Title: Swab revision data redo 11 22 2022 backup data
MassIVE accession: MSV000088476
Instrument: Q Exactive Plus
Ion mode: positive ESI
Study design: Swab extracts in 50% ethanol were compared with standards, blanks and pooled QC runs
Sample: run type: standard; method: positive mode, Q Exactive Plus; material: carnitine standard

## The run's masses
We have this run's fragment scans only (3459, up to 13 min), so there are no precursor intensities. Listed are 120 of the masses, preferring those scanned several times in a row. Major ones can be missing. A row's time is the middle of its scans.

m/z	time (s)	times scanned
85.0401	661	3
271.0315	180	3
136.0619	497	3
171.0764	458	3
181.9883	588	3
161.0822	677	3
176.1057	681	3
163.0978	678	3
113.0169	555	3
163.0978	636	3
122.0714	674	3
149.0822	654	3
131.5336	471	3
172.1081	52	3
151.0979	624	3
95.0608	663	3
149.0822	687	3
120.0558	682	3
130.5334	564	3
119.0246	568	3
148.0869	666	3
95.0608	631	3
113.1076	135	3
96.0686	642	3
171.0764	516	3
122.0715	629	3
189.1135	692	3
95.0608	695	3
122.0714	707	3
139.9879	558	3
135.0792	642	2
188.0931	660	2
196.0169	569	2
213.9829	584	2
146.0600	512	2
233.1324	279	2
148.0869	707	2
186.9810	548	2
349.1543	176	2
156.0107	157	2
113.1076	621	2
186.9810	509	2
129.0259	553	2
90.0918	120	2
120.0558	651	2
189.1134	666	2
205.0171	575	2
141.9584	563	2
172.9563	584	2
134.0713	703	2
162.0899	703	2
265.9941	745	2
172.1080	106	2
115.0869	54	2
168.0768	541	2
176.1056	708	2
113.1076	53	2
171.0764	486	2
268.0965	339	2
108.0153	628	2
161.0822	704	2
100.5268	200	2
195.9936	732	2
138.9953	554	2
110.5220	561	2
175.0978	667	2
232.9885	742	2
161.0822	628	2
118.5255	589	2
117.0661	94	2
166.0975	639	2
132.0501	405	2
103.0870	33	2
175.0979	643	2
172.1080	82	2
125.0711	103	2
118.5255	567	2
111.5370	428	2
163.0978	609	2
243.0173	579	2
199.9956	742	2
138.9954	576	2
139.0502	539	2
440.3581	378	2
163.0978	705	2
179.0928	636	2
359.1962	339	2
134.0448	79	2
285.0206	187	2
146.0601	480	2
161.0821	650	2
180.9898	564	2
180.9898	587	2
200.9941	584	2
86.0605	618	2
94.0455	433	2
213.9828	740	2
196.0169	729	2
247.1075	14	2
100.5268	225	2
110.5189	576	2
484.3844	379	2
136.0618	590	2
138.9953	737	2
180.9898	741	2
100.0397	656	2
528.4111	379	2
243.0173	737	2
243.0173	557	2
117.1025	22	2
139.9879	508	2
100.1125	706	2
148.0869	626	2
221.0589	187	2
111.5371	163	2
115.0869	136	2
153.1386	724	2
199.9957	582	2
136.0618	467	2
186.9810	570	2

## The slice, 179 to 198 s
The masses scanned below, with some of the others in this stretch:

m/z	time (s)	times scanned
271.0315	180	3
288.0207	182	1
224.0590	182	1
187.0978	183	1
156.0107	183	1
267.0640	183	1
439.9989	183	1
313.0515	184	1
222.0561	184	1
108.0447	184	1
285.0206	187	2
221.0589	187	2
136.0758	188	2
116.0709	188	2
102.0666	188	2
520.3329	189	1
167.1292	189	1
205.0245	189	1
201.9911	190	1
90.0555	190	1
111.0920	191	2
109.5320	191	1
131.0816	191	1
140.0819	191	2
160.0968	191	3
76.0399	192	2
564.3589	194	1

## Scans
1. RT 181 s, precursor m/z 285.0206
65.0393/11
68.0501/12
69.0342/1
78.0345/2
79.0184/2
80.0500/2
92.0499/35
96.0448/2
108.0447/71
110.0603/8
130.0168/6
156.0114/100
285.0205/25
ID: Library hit: Sulfachloropyridazine; C10H9ClN4O2S; [M+H]+; Nc1ccc(S(=O)(=O)Nc2ccc(Cl)nn2)cc1.
Peaks: 65.0393 = C5H5+; 68.0501 = C4H6N+; 69.0342 = C4H5O+; 78.0345 = C5H4N+; 79.0184 = C5H3O+; 80.0500 = C5H6N+; 92.0499 = C6H6N+ (piece *c1ccc(N)cc1); 96.0448 = C5H6NO+; 108.0447 = C6H6NO+; 110.0603 = C6H8NO+; 130.0168 = C4H5ClN3+ (piece *Nc1ccc(Cl)nn1); 156.0114 = C6H6NO2S+ (piece *S(=O)(=O)c1ccc(N)cc1); 285.0205 = C10H10ClN4O2S+ (precursor)

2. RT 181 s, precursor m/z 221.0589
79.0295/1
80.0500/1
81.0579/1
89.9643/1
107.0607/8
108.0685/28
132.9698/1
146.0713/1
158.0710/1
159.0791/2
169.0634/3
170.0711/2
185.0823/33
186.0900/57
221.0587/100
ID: Likely formula C10H9ClN4 ([M+H]+, ion C10H10ClN4+).
Peaks: 107.0607 = C6H7N2+; 108.0685 = C6H8N2+•; 185.0823 = C10H9N4+; 186.0900 = C10H10N4+•; 221.0587 = C10H10ClN4+ (precursor)
Possible structures for C10H9ClN4 [M+H]+ (probability): 4-N-(6-chloropyridazin-3-yl)benzene-1,4-diamine, Nc1ccc(Nc2ccc(Cl)nn2)cc1 0.29; 4-N-(5-chloropyrimidin-2-yl)benzene-1,4-diamine, Nc1ccc(Nc2ncc(Cl)cn2)cc1 0.04; Nc1ccc(Nc2nccc(Cl)n2)cc1 (in silico) 0.03; none of these 0.64

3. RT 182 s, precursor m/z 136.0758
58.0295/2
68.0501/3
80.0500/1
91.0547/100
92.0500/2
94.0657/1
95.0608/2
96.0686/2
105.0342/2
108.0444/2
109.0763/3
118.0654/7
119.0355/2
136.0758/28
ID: Composition C8H10NO+; not identified further.
Peaks: 91.0547 = C7H7+; 118.0654 = C8H8N+; 136.0758 = C8H10NO+ (precursor)

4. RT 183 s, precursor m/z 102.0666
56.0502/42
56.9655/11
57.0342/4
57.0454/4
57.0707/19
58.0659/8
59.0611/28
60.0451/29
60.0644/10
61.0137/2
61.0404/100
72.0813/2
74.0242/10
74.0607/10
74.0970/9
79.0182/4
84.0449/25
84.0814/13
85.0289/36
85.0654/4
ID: Ion formula probably C3H8N3O+.
Peaks: 57.0454 = C2H5N2+; 59.0611 = C2H7N2+; 60.0451 = C2H6NO+

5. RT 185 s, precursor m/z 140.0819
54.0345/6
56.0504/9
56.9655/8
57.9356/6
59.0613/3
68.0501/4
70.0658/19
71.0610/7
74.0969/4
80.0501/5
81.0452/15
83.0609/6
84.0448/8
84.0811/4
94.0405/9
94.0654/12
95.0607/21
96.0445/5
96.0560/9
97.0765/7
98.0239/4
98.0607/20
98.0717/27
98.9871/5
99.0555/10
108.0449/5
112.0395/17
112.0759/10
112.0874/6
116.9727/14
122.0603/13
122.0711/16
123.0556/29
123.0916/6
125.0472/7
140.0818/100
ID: Composition C6H10N3O+; not identified further.
Peaks: 54.0345 = C3H4N+; 56.0504 = C3H6N+; 59.0613 = C2H7N2+; 68.0501 = C4H6N+; 70.0658 = C4H8N+; 71.0610 = C3H7N2+; 80.0501 = C5H6N+; 81.0452 = C4H5N2+; 83.0609 = C4H7N2+; 84.0448 = C4H6NO+; 84.0811 = C5H10N+; 94.0405 = C4H4N3+; 95.0607 = C5H7N2+; 96.0445 = C5H6NO+; 96.0560 = C4H6N3+; 97.0765 = C5H9N2+; 98.0607 = C5H8NO+; 98.0717 = C4H8N3+; 99.0555 = C4H7N2O+; 112.0874 = C5H10N3+; 122.0711 = C6H8N3+; 123.0556 = C6H7N2O+; 140.0818 = C6H10N3O+ (precursor)

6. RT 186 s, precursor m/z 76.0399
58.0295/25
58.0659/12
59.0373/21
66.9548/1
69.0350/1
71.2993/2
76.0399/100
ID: Likely formula C2H5NO2 ([M+H]+, ion C2H6NO2+).
Peaks: 58.0295 = C2H4NO+; 76.0399 = C2H6NO2+ (precursor)
Possible structures for C2H5NO2 [M+H]+ (probability): aci-nitroethane, CC=[N+]([O-])O 0.22; Acetohydroxamic acid, CC(=O)NO 0.11; N-hydroxy-N-methylformamide, CN(O)C=O 0.04; N-methoxymethanimine oxide, C=[N+]([O-])OC 0.03; none of these 0.60

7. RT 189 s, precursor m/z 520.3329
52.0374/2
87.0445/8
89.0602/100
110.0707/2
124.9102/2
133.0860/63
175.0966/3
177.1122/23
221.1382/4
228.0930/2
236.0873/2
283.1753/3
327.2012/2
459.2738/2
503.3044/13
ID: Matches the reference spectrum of undecaethylene glycol. Formula C22H46O12, ion [M+NH4]+, structure OCCOCCOCCOCCOCCOCCOCCOCCOCCOCCOCCO.
Peaks: 87.0445 = C4H7O2+; 89.0602 = C4H9O2+ (piece *CCOCCO); 133.0860 = C6H13O3+ (piece *CCOCCOCCO); 175.0966 = C8H15O4+; 177.1122 = C8H17O4+ (piece *CCOCCOCCOCCO); 221.1382 = C10H21O5+ (piece *CCOCCOCCOCCOCCO); 503.3044 = C22H47O12+

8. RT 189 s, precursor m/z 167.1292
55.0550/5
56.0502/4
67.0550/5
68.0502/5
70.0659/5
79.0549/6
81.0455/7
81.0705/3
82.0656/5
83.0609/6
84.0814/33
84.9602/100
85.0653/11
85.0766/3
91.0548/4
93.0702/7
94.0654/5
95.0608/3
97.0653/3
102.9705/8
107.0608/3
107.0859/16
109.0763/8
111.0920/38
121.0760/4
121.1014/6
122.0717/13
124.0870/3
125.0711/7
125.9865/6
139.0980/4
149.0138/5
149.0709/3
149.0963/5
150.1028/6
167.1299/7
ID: Composition C8H15N4+; not identified further.

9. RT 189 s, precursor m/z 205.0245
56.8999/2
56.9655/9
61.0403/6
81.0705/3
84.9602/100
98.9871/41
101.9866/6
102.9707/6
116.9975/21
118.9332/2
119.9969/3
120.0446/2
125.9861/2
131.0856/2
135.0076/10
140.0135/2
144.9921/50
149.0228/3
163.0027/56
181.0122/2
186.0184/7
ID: Ion formula probably C9H5N2O4+. Possibly formed in the source. Some main peaks are unassigned, so the spectrum may be mixed.

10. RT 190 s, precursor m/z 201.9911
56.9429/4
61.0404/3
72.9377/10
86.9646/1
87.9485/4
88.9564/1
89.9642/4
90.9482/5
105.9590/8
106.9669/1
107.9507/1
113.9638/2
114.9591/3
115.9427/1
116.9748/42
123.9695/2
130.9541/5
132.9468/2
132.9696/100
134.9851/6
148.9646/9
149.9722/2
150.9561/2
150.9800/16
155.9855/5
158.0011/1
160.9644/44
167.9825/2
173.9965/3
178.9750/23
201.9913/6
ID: Reads as inorganic or metal-containing ion.

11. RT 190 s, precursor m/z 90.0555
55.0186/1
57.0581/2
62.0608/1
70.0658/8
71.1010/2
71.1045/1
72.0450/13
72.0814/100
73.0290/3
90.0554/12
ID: Composition C3H8NO2+; not identified further. Some main peaks are unassigned, so the spectrum may be mixed.

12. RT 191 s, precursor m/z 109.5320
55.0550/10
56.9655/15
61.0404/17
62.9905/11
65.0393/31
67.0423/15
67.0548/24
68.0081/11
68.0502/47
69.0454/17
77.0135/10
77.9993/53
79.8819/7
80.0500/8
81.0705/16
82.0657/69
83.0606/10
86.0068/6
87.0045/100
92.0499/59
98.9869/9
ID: Unassigned.

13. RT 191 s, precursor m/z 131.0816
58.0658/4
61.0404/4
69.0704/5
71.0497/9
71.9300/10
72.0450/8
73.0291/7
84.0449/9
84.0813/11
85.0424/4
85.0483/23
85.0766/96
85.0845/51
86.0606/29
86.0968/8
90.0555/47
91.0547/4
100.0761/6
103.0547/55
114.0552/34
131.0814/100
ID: Composition C5H11N2O2+; not identified further.
Peaks: 58.0658 = C3H8N+; 71.0497 = C4H7O+; 72.0450 = C3H6NO+; 73.0291 = C3H5O2+; 84.0449 = C4H6NO+; 85.0766 = C4H9N2+; 86.0606 = C4H8NO+; 90.0555 = C3H8NO2+; 114.0552 = C5H8NO2+; 131.0814 = C5H11N2O2+ (precursor)

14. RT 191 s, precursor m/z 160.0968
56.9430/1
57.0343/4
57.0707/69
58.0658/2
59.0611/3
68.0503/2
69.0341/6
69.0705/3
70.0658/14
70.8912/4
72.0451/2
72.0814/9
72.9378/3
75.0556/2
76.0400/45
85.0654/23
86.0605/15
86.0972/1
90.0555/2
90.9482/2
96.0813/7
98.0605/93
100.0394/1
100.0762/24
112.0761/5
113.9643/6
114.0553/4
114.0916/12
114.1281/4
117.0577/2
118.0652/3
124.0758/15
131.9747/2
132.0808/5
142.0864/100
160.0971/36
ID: Likely formula C7H13NO3 ([M+H]+, ion C7H14NO3+).
Peaks: 57.0707 = C4H9+; 69.0341 = C4H5O+; 70.0658 = C4H8N+; 72.0814 = C4H10N+; 76.0400 = C2H6NO2+; 85.0654 = C5H9O+; 86.0605 = C4H8NO+; 96.0813 = C6H10N+; 98.0605 = C5H8NO+; 100.0762 = C5H10NO+; 112.0761 = C6H10NO+; 114.0916 = C6H12NO+; 124.0758 = C7H10NO+; 142.0864 = C7H12NO2+; 160.0971 = C7H14NO3+ (precursor)

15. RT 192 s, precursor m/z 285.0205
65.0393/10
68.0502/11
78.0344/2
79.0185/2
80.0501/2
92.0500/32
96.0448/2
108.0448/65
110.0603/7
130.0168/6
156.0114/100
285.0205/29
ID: Putatively Sulfachloropyridazine (C10H9ClN4O2S, [M+H]+): Nc1ccc(S(=O)(=O)Nc2ccc(Cl)nn2)cc1.
Peaks: 65.0393 = C5H5+; 68.0502 = C4H6N+; 78.0344 = C5H4N+; 79.0185 = C5H3O+; 80.0501 = C5H6N+; 92.0500 = C6H6N+ (piece *c1ccc(N)cc1); 96.0448 = C5H6NO+; 108.0448 = C6H6NO+; 110.0603 = C6H8NO+; 130.0168 = C4H5ClN3+ (piece *Nc1ccc(Cl)nn1); 156.0114 = C6H6NO2S+ (piece *S(=O)(=O)c1ccc(N)cc1); 285.0205 = C10H10ClN4O2S+ (precursor)

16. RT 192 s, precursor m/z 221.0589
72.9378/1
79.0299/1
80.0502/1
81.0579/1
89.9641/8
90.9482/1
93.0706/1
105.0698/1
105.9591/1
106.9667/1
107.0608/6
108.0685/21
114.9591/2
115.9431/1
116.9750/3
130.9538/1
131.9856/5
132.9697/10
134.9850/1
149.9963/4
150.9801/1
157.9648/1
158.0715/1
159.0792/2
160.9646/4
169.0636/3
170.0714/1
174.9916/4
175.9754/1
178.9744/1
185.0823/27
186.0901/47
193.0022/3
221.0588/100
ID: Likely formula C10H9ClN4 ([M+H]+, ion C10H10ClN4+).
Peaks: 107.0608 = C6H7N2+; 108.0685 = C6H8N2+•; 185.0823 = C10H9N4+; 186.0901 = C10H10N4+•; 221.0588 = C10H10ClN4+ (precursor)
Possible structures for C10H9ClN4 [M+H]+ (probability): 4-N-(6-chloropyridazin-3-yl)benzene-1,4-diamine, Nc1ccc(Nc2ccc(Cl)nn2)cc1 0.28; 4-N-(5-chloropyrimidin-2-yl)benzene-1,4-diamine, Nc1ccc(Nc2ncc(Cl)cn2)cc1 0.04; Nc1ccc(Nc2nccc(Cl)n2)cc1 (in silico) 0.03; none of these 0.65

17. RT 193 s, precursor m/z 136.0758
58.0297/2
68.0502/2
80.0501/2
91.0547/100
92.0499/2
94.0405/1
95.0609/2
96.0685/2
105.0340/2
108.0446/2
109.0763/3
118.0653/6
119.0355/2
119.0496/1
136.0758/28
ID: Composition C8H10NO+; not identified further.
Peaks: 91.0547 = C7H7+; 118.0653 = C8H8N+; 136.0758 = C8H10NO+ (precursor)

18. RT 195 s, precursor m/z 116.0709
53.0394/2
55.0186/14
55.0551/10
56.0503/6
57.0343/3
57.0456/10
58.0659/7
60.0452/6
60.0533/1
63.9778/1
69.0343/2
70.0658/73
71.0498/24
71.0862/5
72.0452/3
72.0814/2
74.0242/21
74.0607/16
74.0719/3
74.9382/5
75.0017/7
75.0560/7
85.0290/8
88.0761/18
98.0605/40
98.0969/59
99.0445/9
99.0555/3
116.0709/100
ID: Composition C5H10NO2+; not identified further.
Peaks: 55.0186 = C3H3O+; 55.0551 = C4H7+; 56.0503 = C3H6N+; 57.0343 = C3H5O+; 58.0659 = C3H8N+; 60.0452 = C2H6NO+; 70.0658 = C4H8N+; 71.0498 = C4H7O+; 72.0452 = C3H6NO+; 74.0242 = C2H4NO2+; 74.0607 = C3H8NO+; 85.0290 = C4H5O2+; 88.0761 = C4H10NO+; 98.0605 = C5H8NO+; 99.0445 = C5H7O2+; 116.0709 = C5H10NO2+ (precursor)

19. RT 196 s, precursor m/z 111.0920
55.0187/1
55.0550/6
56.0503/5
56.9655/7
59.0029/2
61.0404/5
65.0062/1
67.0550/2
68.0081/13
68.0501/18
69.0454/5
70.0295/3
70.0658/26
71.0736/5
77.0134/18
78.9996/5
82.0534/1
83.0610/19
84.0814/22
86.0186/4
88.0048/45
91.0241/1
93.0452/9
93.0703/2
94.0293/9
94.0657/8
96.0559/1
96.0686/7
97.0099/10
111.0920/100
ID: Composition C6H11N2+; not identified further.

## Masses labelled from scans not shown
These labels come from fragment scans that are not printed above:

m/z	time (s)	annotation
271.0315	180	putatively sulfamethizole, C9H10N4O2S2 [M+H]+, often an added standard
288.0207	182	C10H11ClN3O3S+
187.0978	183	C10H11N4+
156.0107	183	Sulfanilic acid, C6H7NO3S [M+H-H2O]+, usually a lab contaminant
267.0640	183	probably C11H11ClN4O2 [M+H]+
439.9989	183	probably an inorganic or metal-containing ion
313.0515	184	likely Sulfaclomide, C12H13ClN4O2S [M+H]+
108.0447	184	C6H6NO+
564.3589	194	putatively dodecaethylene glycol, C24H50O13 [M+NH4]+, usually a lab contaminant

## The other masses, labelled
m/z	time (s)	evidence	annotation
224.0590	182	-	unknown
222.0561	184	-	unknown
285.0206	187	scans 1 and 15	putatively Sulfachloropyridazine, C10H9ClN4O2S [M+H]+, often an added standard
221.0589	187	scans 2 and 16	probably C10H9ClN4 [M+H]+
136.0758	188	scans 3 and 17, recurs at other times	C8H10NO+ (perhaps background, or a peak's tail)
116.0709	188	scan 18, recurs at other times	C5H10NO2+ (perhaps background, or a peak's tail)
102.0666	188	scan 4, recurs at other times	tentatively C3H8N3O+ (perhaps background, or a peak's tail)
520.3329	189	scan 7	putatively undecaethylene glycol, C22H46O12 [M+NH4]+, usually a lab contaminant
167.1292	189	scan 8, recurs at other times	probably C8H15N4+ (perhaps background, or a peak's tail)
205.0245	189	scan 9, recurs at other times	tentatively C9H5N2O4+ (the spectrum may be mixed) (perhaps background, or a peak's tail)
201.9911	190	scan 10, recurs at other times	probably an inorganic or metal-containing ion (perhaps background, or a peak's tail)
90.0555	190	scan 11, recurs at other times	probably C3H8NO2+ (the spectrum may be mixed) (perhaps background, or a peak's tail)
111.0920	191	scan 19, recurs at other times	probably C6H11N2+ (perhaps background, or a peak's tail)
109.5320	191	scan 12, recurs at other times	unknown (perhaps background, or a peak's tail)
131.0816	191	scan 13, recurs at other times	C5H11N2O2+ (perhaps background, or a peak's tail)
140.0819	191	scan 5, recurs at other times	C6H10N3O+ (perhaps background, or a peak's tail)
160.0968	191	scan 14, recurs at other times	probably C7H13NO3 [M+H]+ (perhaps background, or a peak's tail)
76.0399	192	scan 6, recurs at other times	probably C2H5NO2 [M+H]+ (perhaps background, or a peak's tail)